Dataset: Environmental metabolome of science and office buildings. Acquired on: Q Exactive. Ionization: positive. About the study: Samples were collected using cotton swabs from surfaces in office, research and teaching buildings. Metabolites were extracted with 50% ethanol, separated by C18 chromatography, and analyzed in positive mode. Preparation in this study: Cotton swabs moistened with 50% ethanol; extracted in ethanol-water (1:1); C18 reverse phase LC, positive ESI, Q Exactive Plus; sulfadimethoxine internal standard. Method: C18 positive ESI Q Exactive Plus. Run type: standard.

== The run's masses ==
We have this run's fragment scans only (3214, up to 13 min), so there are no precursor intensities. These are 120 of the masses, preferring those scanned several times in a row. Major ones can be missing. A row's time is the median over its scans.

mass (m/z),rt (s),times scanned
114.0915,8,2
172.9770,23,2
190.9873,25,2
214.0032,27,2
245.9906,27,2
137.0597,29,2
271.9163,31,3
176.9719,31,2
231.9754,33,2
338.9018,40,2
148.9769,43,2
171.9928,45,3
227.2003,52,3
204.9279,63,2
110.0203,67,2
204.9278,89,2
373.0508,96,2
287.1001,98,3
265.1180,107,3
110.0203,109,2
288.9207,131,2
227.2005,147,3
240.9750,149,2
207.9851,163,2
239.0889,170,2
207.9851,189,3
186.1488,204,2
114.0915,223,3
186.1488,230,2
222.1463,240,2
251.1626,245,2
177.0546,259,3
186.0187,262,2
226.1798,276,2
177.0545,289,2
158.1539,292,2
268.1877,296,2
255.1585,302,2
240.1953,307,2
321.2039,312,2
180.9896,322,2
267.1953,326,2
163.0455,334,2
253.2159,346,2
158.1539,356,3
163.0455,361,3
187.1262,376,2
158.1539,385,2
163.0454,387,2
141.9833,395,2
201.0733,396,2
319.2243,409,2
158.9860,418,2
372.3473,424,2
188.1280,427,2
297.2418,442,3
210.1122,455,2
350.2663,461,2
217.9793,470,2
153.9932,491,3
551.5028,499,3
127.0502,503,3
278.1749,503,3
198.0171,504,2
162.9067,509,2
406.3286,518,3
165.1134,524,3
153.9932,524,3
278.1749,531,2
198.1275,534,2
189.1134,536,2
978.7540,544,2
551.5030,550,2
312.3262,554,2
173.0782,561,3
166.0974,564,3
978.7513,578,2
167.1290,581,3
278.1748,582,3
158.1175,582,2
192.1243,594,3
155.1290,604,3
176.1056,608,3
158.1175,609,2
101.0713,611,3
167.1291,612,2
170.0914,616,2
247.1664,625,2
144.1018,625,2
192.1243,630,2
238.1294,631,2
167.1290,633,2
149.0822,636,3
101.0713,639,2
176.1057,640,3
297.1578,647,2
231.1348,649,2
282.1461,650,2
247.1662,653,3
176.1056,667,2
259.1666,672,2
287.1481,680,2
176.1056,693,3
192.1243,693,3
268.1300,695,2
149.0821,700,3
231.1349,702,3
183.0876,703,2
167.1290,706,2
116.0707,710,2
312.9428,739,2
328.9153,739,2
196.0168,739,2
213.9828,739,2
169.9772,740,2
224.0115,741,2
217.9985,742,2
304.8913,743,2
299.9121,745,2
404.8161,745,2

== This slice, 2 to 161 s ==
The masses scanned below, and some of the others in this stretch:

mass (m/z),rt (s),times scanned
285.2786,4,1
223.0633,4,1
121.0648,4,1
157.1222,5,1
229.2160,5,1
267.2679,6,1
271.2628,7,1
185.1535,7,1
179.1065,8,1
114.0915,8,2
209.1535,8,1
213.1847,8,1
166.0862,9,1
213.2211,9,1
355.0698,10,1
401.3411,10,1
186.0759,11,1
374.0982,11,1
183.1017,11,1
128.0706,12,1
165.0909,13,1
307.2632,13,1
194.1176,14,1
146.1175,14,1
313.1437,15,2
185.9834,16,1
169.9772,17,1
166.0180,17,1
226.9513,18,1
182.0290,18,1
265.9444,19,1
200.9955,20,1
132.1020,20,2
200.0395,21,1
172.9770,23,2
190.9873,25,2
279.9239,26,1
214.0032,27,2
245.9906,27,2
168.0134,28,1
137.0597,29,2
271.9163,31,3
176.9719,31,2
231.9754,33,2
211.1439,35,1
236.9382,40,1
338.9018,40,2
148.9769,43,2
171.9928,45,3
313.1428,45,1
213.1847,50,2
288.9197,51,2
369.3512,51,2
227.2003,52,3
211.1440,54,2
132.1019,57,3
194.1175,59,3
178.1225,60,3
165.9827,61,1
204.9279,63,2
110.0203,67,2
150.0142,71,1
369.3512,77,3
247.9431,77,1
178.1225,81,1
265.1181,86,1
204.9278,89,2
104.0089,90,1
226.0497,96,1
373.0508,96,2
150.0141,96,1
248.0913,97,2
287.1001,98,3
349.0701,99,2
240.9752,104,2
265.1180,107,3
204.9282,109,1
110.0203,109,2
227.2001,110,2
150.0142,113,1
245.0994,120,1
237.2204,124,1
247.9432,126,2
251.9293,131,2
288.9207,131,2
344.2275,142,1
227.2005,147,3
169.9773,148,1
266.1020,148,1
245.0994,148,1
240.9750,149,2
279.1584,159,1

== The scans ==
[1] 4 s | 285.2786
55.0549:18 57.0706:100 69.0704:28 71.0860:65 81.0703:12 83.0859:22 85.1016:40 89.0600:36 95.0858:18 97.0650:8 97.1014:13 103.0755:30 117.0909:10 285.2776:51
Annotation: [M+H]+ of C18H36O2; a weak lead is stearic acid, CCCCCCCCCCCCCCCCCC(=O)O or something close to it. Likely class: Fatty Acyls.
Peaks:
55.0549 C4H7+
57.0706 C4H9+
69.0704 C5H9+
71.0860 C5H11+
81.0703 C6H9+
83.0859 C6H11+
85.1016 C6H13+
95.0858 C7H11+
97.0650 C6H9O+
97.1014 C7H13+
103.0755 C5H11O2+
117.0909 C6H13O2+
285.2776 C18H37O2+ (precursor)

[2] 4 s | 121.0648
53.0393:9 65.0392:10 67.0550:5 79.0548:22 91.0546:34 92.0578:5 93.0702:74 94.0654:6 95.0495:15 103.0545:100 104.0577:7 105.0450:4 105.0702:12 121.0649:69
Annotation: The ion is C8H9O+. Likely class: Benzene and substituted derivatives.
Peaks:
53.0393 C4H5+
65.0392 C5H5+
67.0550 C5H7+
79.0548 C6H7+
91.0546 C7H7+
93.0702 C7H9+
95.0495 C6H7O+
103.0545 C8H7+
121.0649 C8H9O+ (precursor)

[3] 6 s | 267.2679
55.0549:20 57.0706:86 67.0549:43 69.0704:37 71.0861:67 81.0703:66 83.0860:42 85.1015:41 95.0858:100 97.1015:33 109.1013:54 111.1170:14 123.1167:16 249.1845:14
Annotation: Comes out with scan 1, and the two masses fit one molecule, C18H36O2, as [M+H]+ there and [M+H-H2O]+ here. The ion is then C18H35O+.
Structure candidates for C18H34O [M+H]+, most likely first:
octadec-1-yn-3-ol, C#CC(O)CCCCCCCCCCCCCCC, p=0.05
octadec-1-en-5-one, C=CCCC(=O)CCCCCCCCCCCCC, p=0.05
octadec-17-en-6-one, C=CCCCCCCCCCCC(=O)CCCCC, p=0.04
something else, p=0.86
Peaks:
55.0549 C4H7+
57.0706 C4H9+
67.0549 C5H7+
69.0704 C5H9+
71.0861 C5H11+
81.0703 C6H9+
83.0860 C6H11+
85.1015 C6H13+
95.0858 C7H11+
97.1015 C7H13+
109.1013 C8H13+
111.1170 C8H15+
123.1167 C9H15+

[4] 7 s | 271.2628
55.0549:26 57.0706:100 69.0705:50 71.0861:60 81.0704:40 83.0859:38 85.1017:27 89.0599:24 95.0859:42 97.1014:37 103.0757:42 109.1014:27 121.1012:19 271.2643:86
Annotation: Likely formula C17H34O2 ([M+H]+, ion C17H35O2+). Likely class: Fatty Acyls.
Structure candidates for C17H34O2 [M+H]+, most likely first:
Methyl hexadecanoate, CCCCCCCCCCCCCCCC(=O)OC, p=0.37
something else, p=0.63
Peaks:
55.0549 C4H7+
57.0706 C4H9+
69.0705 C5H9+
71.0861 C5H11+
81.0704 C6H9+
83.0859 C6H11+
85.1017 C6H13+
95.0859 C7H11+
97.1014 C7H13+
103.0757 C5H11O2+
109.1014 C8H13+
121.1012 C9H13+
271.2643 C17H35O2+ (precursor)

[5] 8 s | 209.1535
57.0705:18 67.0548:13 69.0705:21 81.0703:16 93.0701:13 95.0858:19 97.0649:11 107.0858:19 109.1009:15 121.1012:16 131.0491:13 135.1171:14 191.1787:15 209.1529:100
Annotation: The ion is C13H21O2+.
Peaks:
57.0705 C4H9+
67.0548 C5H7+
69.0705 C5H9+
81.0703 C6H9+
93.0701 C7H9+
95.0858 C7H11+
97.0649 C6H9O+
107.0858 C8H11+
109.1009 C8H13+
121.1012 C9H13+
135.1171 C10H15+
209.1529 C13H21O2+ (precursor)

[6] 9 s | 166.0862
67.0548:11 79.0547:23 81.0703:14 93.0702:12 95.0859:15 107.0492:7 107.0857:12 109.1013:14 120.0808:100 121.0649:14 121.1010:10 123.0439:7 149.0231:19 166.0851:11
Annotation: Likely formula C9H11NO2 ([M+H]+, ion C9H12NO2+).
Structure candidates for C9H11NO2 [M+H]+, most likely first:
Phenylalanine, NC(Cc1ccccc1)C(=O)O, p=0.48
N-[hydroxy(phenyl)methyl]-N-methylformamide, CN(C=O)C(O)c1ccccc1, p=0.03
something else, p=0.49
Peaks:
67.0548 C5H7+
79.0547 C6H7+
81.0703 C6H9+
93.0702 C7H9+
95.0859 C7H11+
107.0492 C7H7O+
107.0857 C8H11+
120.0808 C8H10N+
121.0649 C8H9O+
123.0439 C7H7O2+
166.0851 C9H12NO2+ (precursor)

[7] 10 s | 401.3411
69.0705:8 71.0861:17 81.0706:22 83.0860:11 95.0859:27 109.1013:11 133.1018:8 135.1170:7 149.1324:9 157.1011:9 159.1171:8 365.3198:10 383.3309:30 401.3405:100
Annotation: The ion is C27H45O2+.
Peaks:
69.0705 C5H9+
71.0861 C5H11+
81.0706 C6H9+
83.0860 C6H11+
95.0859 C7H11+
109.1013 C8H13+
133.1018 C10H13+
135.1170 C10H15+
149.1324 C11H17+
157.1011 C12H13+
159.1171 C12H15+
365.3198 C27H41+
383.3309 C27H43O+
401.3405 C27H45O2+ (precursor)

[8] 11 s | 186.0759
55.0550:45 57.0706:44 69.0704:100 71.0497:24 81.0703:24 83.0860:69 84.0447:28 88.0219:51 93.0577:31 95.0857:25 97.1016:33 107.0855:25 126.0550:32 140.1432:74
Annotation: The ion is C8H12NO4+.
Peaks:
55.0550 C4H7+
57.0706 C4H9+
69.0704 C5H9+
71.0497 C4H7O+
81.0703 C6H9+
83.0860 C6H11+
84.0447 C4H6NO+
93.0577 C6H7N+•
95.0857 C7H11+
126.0550 C6H8NO2+

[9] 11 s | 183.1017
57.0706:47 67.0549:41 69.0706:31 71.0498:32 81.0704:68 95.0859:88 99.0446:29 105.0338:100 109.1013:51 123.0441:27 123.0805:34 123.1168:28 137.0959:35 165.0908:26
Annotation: Likely formula C10H14O3 ([M+H]+, ion C10H15O3+).
Peaks:
57.0706 C4H9+
67.0549 C5H7+
69.0706 C5H9+
71.0498 C4H7O+
81.0704 C6H9+
95.0859 C7H11+
99.0446 C5H7O2+
105.0338 C7H5O+
109.1013 C8H13+
123.0441 C7H7O2+
123.0805 C8H11O+
137.0959 C9H13O+
165.0908 C10H13O2+

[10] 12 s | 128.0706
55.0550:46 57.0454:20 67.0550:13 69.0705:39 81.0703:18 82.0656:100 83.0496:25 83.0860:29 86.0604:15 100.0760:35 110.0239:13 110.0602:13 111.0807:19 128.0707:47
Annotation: The ion is C6H10NO2+.
Peaks:
55.0550 C4H7+
67.0550 C5H7+
69.0705 C5H9+
82.0656 C5H8N+
83.0496 C5H7O+
86.0604 C4H8NO+
100.0760 C5H10NO+
110.0602 C6H8NO+
128.0707 C6H10NO2+ (precursor)

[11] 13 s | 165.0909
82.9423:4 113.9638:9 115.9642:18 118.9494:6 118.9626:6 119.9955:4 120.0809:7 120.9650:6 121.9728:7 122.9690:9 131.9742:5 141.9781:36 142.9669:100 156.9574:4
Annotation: Best ion formula, uncertain: C10H13O2+. Much of the strong signal is not assigned to this ion.

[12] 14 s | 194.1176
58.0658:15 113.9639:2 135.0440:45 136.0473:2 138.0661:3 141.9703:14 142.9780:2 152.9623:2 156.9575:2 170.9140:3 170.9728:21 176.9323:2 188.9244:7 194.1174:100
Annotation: The ion is C11H16NO2+.
Structure candidates, most likely first:
4-[2-(methylamino)propyl]benzoic acid, CNC(C)Cc1ccc(C(=O)O)cc1 as [M+H]+, p=0.06
3,4-Methylenedioxy-N-methylamphetamine (MDMA), CNC(C)Cc1ccc2c(c1)OCO2 as [M+H]+, p=0.06
(4-carboxyphenyl)methyl-trimethylazanium, C[N+](C)(C)Cc1ccc(C(=O)O)cc1 as [M]+, p=0.05
something else, p=0.83
Peaks:
58.0658 C3H8N+
135.0440 C8H7O2+
194.1174 C11H16NO2+ (precursor)

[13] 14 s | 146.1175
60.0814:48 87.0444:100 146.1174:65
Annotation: The ion is C7H16NO2+.
Peaks:
60.0814 C3H10N+
87.0444 C4H7O2+
146.1174 C7H16NO2+ (precursor)

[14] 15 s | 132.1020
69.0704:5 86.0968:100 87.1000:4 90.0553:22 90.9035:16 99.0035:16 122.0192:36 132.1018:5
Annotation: Likely formula C6H13NO2 ([M+H]+, ion C6H14NO2+). Likely class: Carboxylic acids and derivatives.
Structure candidates for C6H13NO2 [M+H]+, most likely first:
Leucine, CC(C)CC(N)C(=O)O, p=0.30
Isoleucine, CCC(C)C(N)C(=O)O, p=0.13
Norleucine, CCCCC(N)C(=O)O, p=0.03
something else, p=0.54
Peaks:
69.0704 C5H9+
86.0968 C5H12N+
90.0553 C3H8NO2+
132.1018 C6H14NO2+ (precursor)

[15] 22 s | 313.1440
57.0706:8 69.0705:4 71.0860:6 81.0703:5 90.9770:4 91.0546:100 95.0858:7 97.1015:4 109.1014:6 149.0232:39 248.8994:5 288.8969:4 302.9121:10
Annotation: Benzyl butyl phthalate, CCCCOC(=O)c1ccccc1C(=O)OCc1ccccc1 or a close isomer (C19H20O4, [M+H]+). Likely class: Benzene and substituted derivatives.
Structure candidates for C19H20O4 [M+H]+, most likely first:
Benzyl butyl phthalate, CCCCOC(=O)c1ccccc1C(=O)OCc1ccccc1, p=0.45
something else, p=0.55
Peaks:
57.0706 C4H9+
69.0705 C5H9+
71.0860 C5H11+
81.0703 C6H9+
91.0546 C7H7+
95.0858 C7H11+
97.1015 C7H13+
109.1014 C8H13+
149.0232 C8H5O3+

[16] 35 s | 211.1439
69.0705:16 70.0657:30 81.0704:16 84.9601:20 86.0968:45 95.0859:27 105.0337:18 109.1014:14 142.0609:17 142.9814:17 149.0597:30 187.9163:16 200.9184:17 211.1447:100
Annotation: The ion is C11H19N2O2+.
Peaks:
69.0705 C5H9+
70.0657 C4H8N+
81.0704 C6H9+
86.0968 C5H12N+
95.0859 C7H11+
105.0337 C7H5O+
109.1014 C8H13+
211.1447 C11H19N2O2+ (precursor)

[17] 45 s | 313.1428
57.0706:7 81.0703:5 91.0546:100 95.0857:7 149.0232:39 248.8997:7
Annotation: Benzyl butyl phthalate, CCCCOC(=O)c1ccccc1C(=O)OCc1ccccc1 or a close isomer (C19H20O4, [M+H]+).
Structure candidates for C19H20O4 [M+H]+, most likely first:
Benzyl butyl phthalate, CCCCOC(=O)c1ccccc1C(=O)OCc1ccccc1, p=0.45
something else, p=0.55
Peaks:
57.0706 C4H9+
81.0703 C6H9+
91.0546 C7H7+
95.0857 C7H11+
149.0232 C8H5O3+

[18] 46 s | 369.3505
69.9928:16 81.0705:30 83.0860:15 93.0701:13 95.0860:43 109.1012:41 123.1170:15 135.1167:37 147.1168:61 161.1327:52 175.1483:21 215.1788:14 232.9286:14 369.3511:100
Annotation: The ion is C27H45+.
Peaks:
81.0705 C6H9+
83.0860 C6H11+
93.0701 C7H9+
95.0860 C7H11+
109.1012 C8H13+
123.1170 C9H15+
135.1167 C10H15+
147.1168 C11H15+
161.1327 C12H17+
175.1483 C13H19+
215.1788 C16H23+
369.3511 C27H45+ (precursor)

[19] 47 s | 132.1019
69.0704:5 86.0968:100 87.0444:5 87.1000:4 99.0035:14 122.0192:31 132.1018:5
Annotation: Likely formula C6H13NO2 ([M+H]+, ion C6H14NO2+). Likely class: Carboxylic acids and derivatives.
Structure candidates for C6H13NO2 [M+H]+, most likely first:
Leucine, CC(C)CC(N)C(=O)O, p=0.30
Isoleucine, CCC(C)C(N)C(=O)O, p=0.13
Norleucine, CCCCC(N)C(=O)O, p=0.03
something else, p=0.54
Peaks:
69.0704 C5H9+
86.0968 C5H12N+
87.0444 C4H7O2+
132.1018 C6H14NO2+ (precursor)

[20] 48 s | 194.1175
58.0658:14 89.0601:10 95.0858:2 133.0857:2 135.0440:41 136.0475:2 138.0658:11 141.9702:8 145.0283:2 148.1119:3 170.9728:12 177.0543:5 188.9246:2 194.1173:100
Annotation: The ion is C11H16NO2+.
Structure candidates, most likely first:
4-[2-(methylamino)propyl]benzoic acid, CNC(C)Cc1ccc(C(=O)O)cc1 as [M+H]+, p=0.06
3,4-Methylenedioxy-N-methylamphetamine (MDMA), CNC(C)Cc1ccc2c(c1)OCO2 as [M+H]+, p=0.06
(4-carboxyphenyl)methyl-trimethylazanium, C[N+](C)(C)Cc1ccc(C(=O)O)cc1 as [M]+, p=0.05
something else, p=0.83
Peaks:
58.0658 C3H8N+
95.0858 C7H11+
135.0440 C8H7O2+
148.1119 C10H14N+
194.1173 C11H16NO2+ (precursor)

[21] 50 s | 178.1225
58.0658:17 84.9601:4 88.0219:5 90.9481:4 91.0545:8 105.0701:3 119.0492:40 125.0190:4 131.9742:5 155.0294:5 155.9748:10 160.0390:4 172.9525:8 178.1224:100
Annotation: The ion is C11H16NO+.
Structure candidates for C11H16NO [M]+, most likely first:
(2-formylphenyl)methyl-trimethylazanium, C[N+](C)(C)Cc1ccccc1C=O, p=0.10
(3-formylphenyl)methyl-trimethylazanium, C[N+](C)(C)Cc1cccc(C=O)c1, p=0.09
trimethyl(phenacyl)azanium, C[N+](C)(C)CC(=O)c1ccccc1, p=0.07
something else, p=0.74
Peaks:
58.0658 C3H8N+
91.0545 C7H7+
105.0701 C8H9+
119.0492 C8H7O+
178.1224 C11H16NO+ (precursor)

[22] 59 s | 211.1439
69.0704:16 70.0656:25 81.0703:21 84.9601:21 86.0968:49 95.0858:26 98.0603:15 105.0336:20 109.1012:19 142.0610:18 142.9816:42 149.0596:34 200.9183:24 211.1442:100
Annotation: The ion is C11H19N2O2+.
Peaks:
69.0704 C5H9+
70.0656 C4H8N+
81.0703 C6H9+
86.0968 C5H12N+
95.0858 C7H11+
98.0603 C5H8NO+
105.0336 C7H5O+
109.1012 C8H13+
211.1442 C11H19N2O2+ (precursor)

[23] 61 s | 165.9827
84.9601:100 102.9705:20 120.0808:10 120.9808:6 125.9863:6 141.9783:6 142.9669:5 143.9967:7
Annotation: Reads as inorganic or metal-containing ion.

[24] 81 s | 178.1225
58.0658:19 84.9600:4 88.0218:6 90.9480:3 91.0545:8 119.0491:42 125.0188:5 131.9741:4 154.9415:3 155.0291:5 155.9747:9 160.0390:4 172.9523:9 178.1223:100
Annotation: The ion is C11H16NO+.
Structure candidates for C11H16NO [M]+, most likely first:
(2-formylphenyl)methyl-trimethylazanium, C[N+](C)(C)Cc1ccccc1C=O, p=0.10
(3-formylphenyl)methyl-trimethylazanium, C[N+](C)(C)Cc1cccc(C=O)c1, p=0.09
trimethyl(phenacyl)azanium, C[N+](C)(C)CC(=O)c1ccccc1, p=0.07
something else, p=0.74
Peaks:
58.0658 C3H8N+
91.0545 C7H7+
119.0491 C8H7O+
178.1223 C11H16NO+ (precursor)

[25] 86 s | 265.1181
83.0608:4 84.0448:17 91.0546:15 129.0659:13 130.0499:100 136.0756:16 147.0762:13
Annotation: [M+H]+ of Phenylacetylglutamine (C13H16N2O4); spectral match. NC(=O)CCC(NC(=O)Cc1ccccc1)C(=O)O. (Organic acids and derivatives > Carboxylic acids and derivatives).
Peaks:
83.0608 C4H7N2+
84.0448 C4H6NO+
91.0546 C7H7+ benzyl/tropylium
129.0659 C5H9N2O2+
130.0499 C5H8NO3+ (*C(CCC(N)=O)C(=O)O)
136.0756 C8H10NO+ (*NC(=O)Cc1ccccc1)
147.0762 C5H11N2O3+ (*NC(CCC(N)=O)C(=O)O)

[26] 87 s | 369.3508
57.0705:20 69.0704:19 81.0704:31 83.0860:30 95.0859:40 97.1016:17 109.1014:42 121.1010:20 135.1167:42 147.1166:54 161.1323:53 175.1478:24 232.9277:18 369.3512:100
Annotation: The ion is C27H45+.
Peaks:
57.0705 C4H9+
69.0704 C5H9+
81.0704 C6H9+
83.0860 C6H11+
95.0859 C7H11+
97.1016 C7H13+
109.1014 C8H13+
121.1010 C9H13+
135.1167 C10H15+
147.1166 C11H15+
161.1323 C12H17+
175.1478 C13H19+
369.3512 C27H45+ (precursor)

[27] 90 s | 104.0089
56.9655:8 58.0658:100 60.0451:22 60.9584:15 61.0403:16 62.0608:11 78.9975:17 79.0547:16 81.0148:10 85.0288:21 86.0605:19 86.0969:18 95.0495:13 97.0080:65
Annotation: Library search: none. Formula: undetermined.

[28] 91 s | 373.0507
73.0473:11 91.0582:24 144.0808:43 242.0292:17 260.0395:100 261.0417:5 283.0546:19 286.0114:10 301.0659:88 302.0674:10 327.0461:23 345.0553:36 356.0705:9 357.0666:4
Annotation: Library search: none. Formula: undetermined. Losses from the precursor: CH2O2 to 327.0461. Low-mass fragments fit 144.0808 C10H10N+.

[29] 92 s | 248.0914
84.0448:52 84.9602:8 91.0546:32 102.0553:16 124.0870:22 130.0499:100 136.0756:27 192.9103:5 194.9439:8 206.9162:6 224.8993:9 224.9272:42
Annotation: The ion is C13H14NO4+. Likely class: Carboxylic acids and derivatives.
Peaks:
84.0448 C4H6NO+
91.0546 C7H7+
102.0553 C4H8NO2+
130.0499 C5H8NO3+
136.0756 C8H10NO+

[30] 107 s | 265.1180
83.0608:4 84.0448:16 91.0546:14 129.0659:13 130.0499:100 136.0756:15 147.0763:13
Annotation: Level 2: Phenylacetylglutamine | C13H16N2O4 | [M+H]+ | NC(=O)CCC(NC(=O)Cc1ccccc1)C(=O)O. Compound class: Organic acids and derivatives > Carboxylic acids and derivatives.
Peaks:
83.0608 C4H7N2+
84.0448 C4H6NO+
91.0546 C7H7+ benzyl/tropylium
129.0659 C5H9N2O2+
130.0499 C5H8NO3+ (*C(CCC(N)=O)C(=O)O)
136.0756 C8H10NO+ (*NC(=O)Cc1ccccc1)
147.0763 C5H11N2O3+ (*NC(CCC(N)=O)C(=O)O)

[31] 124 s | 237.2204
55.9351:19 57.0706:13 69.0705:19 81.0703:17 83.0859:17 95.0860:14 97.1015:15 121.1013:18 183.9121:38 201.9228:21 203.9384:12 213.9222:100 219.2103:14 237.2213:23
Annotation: Likely formula C16H28O ([M+H]+, ion C16H29O+).

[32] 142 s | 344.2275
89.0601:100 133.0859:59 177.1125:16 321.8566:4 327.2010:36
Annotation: Best structure, with high confidence: heptaethylene glycol, OCCOCCOCCOCCOCCOCCOCCO (C14H30O8, [M+NH4]+).
Structure candidates for C14H30O8 [M+NH4]+, most likely first:
heptaethylene glycol, OCCOCCOCCOCCOCCOCCOCCO, p=0.96
something else, p=0.04
Peaks:
89.0601 C4H9O2+ (*CCOCCO)
133.0859 C6H13O3+ (*CCOCCOCCO)
177.1125 C8H17O4+ (*CCOCCOCCOCCO)
327.2010 C14H31O8+

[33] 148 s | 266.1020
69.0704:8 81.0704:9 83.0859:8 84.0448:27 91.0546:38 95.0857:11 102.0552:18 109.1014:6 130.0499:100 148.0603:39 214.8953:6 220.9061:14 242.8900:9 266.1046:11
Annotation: [M+H]+ of C13H15NO5. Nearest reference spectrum N-Phenylacetylglutamic acid, O=C(O)CCC(NC(=O)Cc1ccccc1)C(=O)O; the fit is partial, so an isomer is as likely. Class: Carboxylic acids and derivatives.
Peaks:
84.0448 C4H6NO+
91.0546 C7H7+
102.0552 C4H8NO2+
130.0499 C5H8NO3+
148.0603 C5H10NO4+
266.1046 C13H16NO5+ (precursor)

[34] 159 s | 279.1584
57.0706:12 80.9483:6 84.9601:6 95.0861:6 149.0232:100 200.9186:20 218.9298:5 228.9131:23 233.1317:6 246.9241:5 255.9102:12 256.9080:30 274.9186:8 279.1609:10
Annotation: Likely formula C16H22O4 ([M+H]+, ion C16H23O4+). Likely class: Benzene and substituted derivatives.
Structure candidates for C16H22O4 [M+H]+, most likely first:
Dibutyl phthalate, CCCCOC(=O)c1ccccc1C(=O)OCCCC, p=0.08
MEHP, CCCCC(CC)COC(=O)c1ccccc1C(=O)O, p=0.08
Diisobutyl phthalate, CC(C)COC(=O)c1ccccc1C(=O)OCC(C)C, p=0.04
Octyl hydrogen phthalate, CCCCCCCCOC(=O)c1ccccc1C(=O)O, p=0.03
something else, p=0.77
Peaks:
57.0706 C4H9+
95.0861 C7H11+
149.0232 C8H5O3+
279.1609 C16H23O4+ (precursor)

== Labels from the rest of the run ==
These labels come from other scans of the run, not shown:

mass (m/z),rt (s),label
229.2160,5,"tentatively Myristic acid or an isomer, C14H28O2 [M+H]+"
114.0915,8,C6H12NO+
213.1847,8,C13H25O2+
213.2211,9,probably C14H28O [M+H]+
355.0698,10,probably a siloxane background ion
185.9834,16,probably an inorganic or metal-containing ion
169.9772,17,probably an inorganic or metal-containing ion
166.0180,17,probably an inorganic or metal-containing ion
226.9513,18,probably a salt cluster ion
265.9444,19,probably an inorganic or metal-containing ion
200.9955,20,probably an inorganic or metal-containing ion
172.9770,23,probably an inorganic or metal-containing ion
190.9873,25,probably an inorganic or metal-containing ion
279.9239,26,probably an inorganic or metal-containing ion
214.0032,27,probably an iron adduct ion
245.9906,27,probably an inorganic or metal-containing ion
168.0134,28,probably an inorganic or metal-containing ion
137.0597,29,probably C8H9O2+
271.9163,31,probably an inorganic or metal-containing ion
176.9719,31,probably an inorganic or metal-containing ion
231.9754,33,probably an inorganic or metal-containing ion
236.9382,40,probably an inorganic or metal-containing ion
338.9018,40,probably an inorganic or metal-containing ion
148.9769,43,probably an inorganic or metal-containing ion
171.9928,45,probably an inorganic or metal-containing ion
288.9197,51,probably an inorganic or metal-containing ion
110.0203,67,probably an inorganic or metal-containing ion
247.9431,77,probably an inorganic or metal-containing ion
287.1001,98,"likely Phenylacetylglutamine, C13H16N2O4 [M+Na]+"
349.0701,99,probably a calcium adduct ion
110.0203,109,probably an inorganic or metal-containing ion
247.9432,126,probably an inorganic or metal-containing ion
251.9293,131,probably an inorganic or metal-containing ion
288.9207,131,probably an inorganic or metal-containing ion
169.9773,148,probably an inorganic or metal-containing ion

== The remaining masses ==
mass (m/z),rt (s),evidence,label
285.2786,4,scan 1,"tentatively stearic acid or an isomer, C18H36O2 [M+H]+"
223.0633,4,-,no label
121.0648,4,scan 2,C8H9O+
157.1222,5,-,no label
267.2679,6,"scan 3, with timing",probably [M+H-H2O]+ of the molecule that gives 285.2786 (tentatively stearic acid or an isomer)
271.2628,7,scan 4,probably C17H34O2 [M+H]+
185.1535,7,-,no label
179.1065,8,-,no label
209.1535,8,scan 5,C13H21O2+
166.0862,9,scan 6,probably C9H11NO2 [M+H]+
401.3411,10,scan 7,C27H45O2+
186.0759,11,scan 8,C8H12NO4+
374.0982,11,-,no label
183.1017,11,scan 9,probably C10H14O3 [M+H]+
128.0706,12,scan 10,C6H10NO2+
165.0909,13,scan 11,tentatively C10H13O2+ (the spectrum may be mixed)
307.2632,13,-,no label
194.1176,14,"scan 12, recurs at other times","C11H16NO2+ (perhaps background, or a peak's tail)"
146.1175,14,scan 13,C7H16NO2+
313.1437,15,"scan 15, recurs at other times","Benzyl butyl phthalate or an isomer, C19H20O4 [M+H]+, usually a lab contaminant (perhaps background, or a peak's tail)"
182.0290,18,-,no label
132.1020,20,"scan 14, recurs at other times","probably C6H13NO2 [M+H]+ (perhaps background, or a peak's tail)"
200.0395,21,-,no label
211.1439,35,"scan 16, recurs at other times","C11H19N2O2+ (perhaps background, or a peak's tail)"
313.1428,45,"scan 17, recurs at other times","Benzyl butyl phthalate or an isomer, C19H20O4 [M+H]+, usually a lab contaminant (perhaps background, or a peak's tail)"
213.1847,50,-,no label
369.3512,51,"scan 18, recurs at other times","C27H45+ (perhaps background, or a peak's tail)"
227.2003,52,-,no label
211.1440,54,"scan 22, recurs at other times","C11H19N2O2+ (perhaps background, or a peak's tail)"
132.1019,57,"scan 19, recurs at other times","probably C6H13NO2 [M+H]+ (perhaps background, or a peak's tail)"
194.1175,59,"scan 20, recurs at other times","C11H16NO2+ (perhaps background, or a peak's tail)"
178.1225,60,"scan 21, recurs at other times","C11H16NO+ (perhaps background, or a peak's tail)"
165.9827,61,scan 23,probably an inorganic or metal-containing ion
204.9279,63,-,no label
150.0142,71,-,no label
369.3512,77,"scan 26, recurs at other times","C27H45+ (perhaps background, or a peak's tail)"
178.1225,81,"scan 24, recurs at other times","C11H16NO+ (perhaps background, or a peak's tail)"
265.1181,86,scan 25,"putatively Phenylacetylglutamine, C13H16N2O4 [M+H]+"
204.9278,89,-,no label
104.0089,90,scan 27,no label
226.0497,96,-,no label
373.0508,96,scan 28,no label
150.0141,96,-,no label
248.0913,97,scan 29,C13H14NO4+
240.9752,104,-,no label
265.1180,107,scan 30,"putatively Phenylacetylglutamine, C13H16N2O4 [M+H]+"
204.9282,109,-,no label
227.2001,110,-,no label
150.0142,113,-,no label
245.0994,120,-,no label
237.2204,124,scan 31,probably C16H28O [M+H]+
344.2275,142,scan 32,"heptaethylene glycol, C14H30O8 [M+NH4]+, usually a lab contaminant"
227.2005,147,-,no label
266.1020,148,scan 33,"tentatively N-Phenylacetylglutamic acid or an isomer, C13H15NO5 [M+H]+"
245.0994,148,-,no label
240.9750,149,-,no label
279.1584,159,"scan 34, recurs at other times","probably C16H22O4 [M+H]+ (perhaps background, or a peak's tail)"

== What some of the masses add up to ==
- At 4 s, 2 masses probably come from one molecule, tentatively stearic acid or an isomer (C18H36O2): 285.2786 [M+H]+ and 267.2679 [M+H-H2O]+.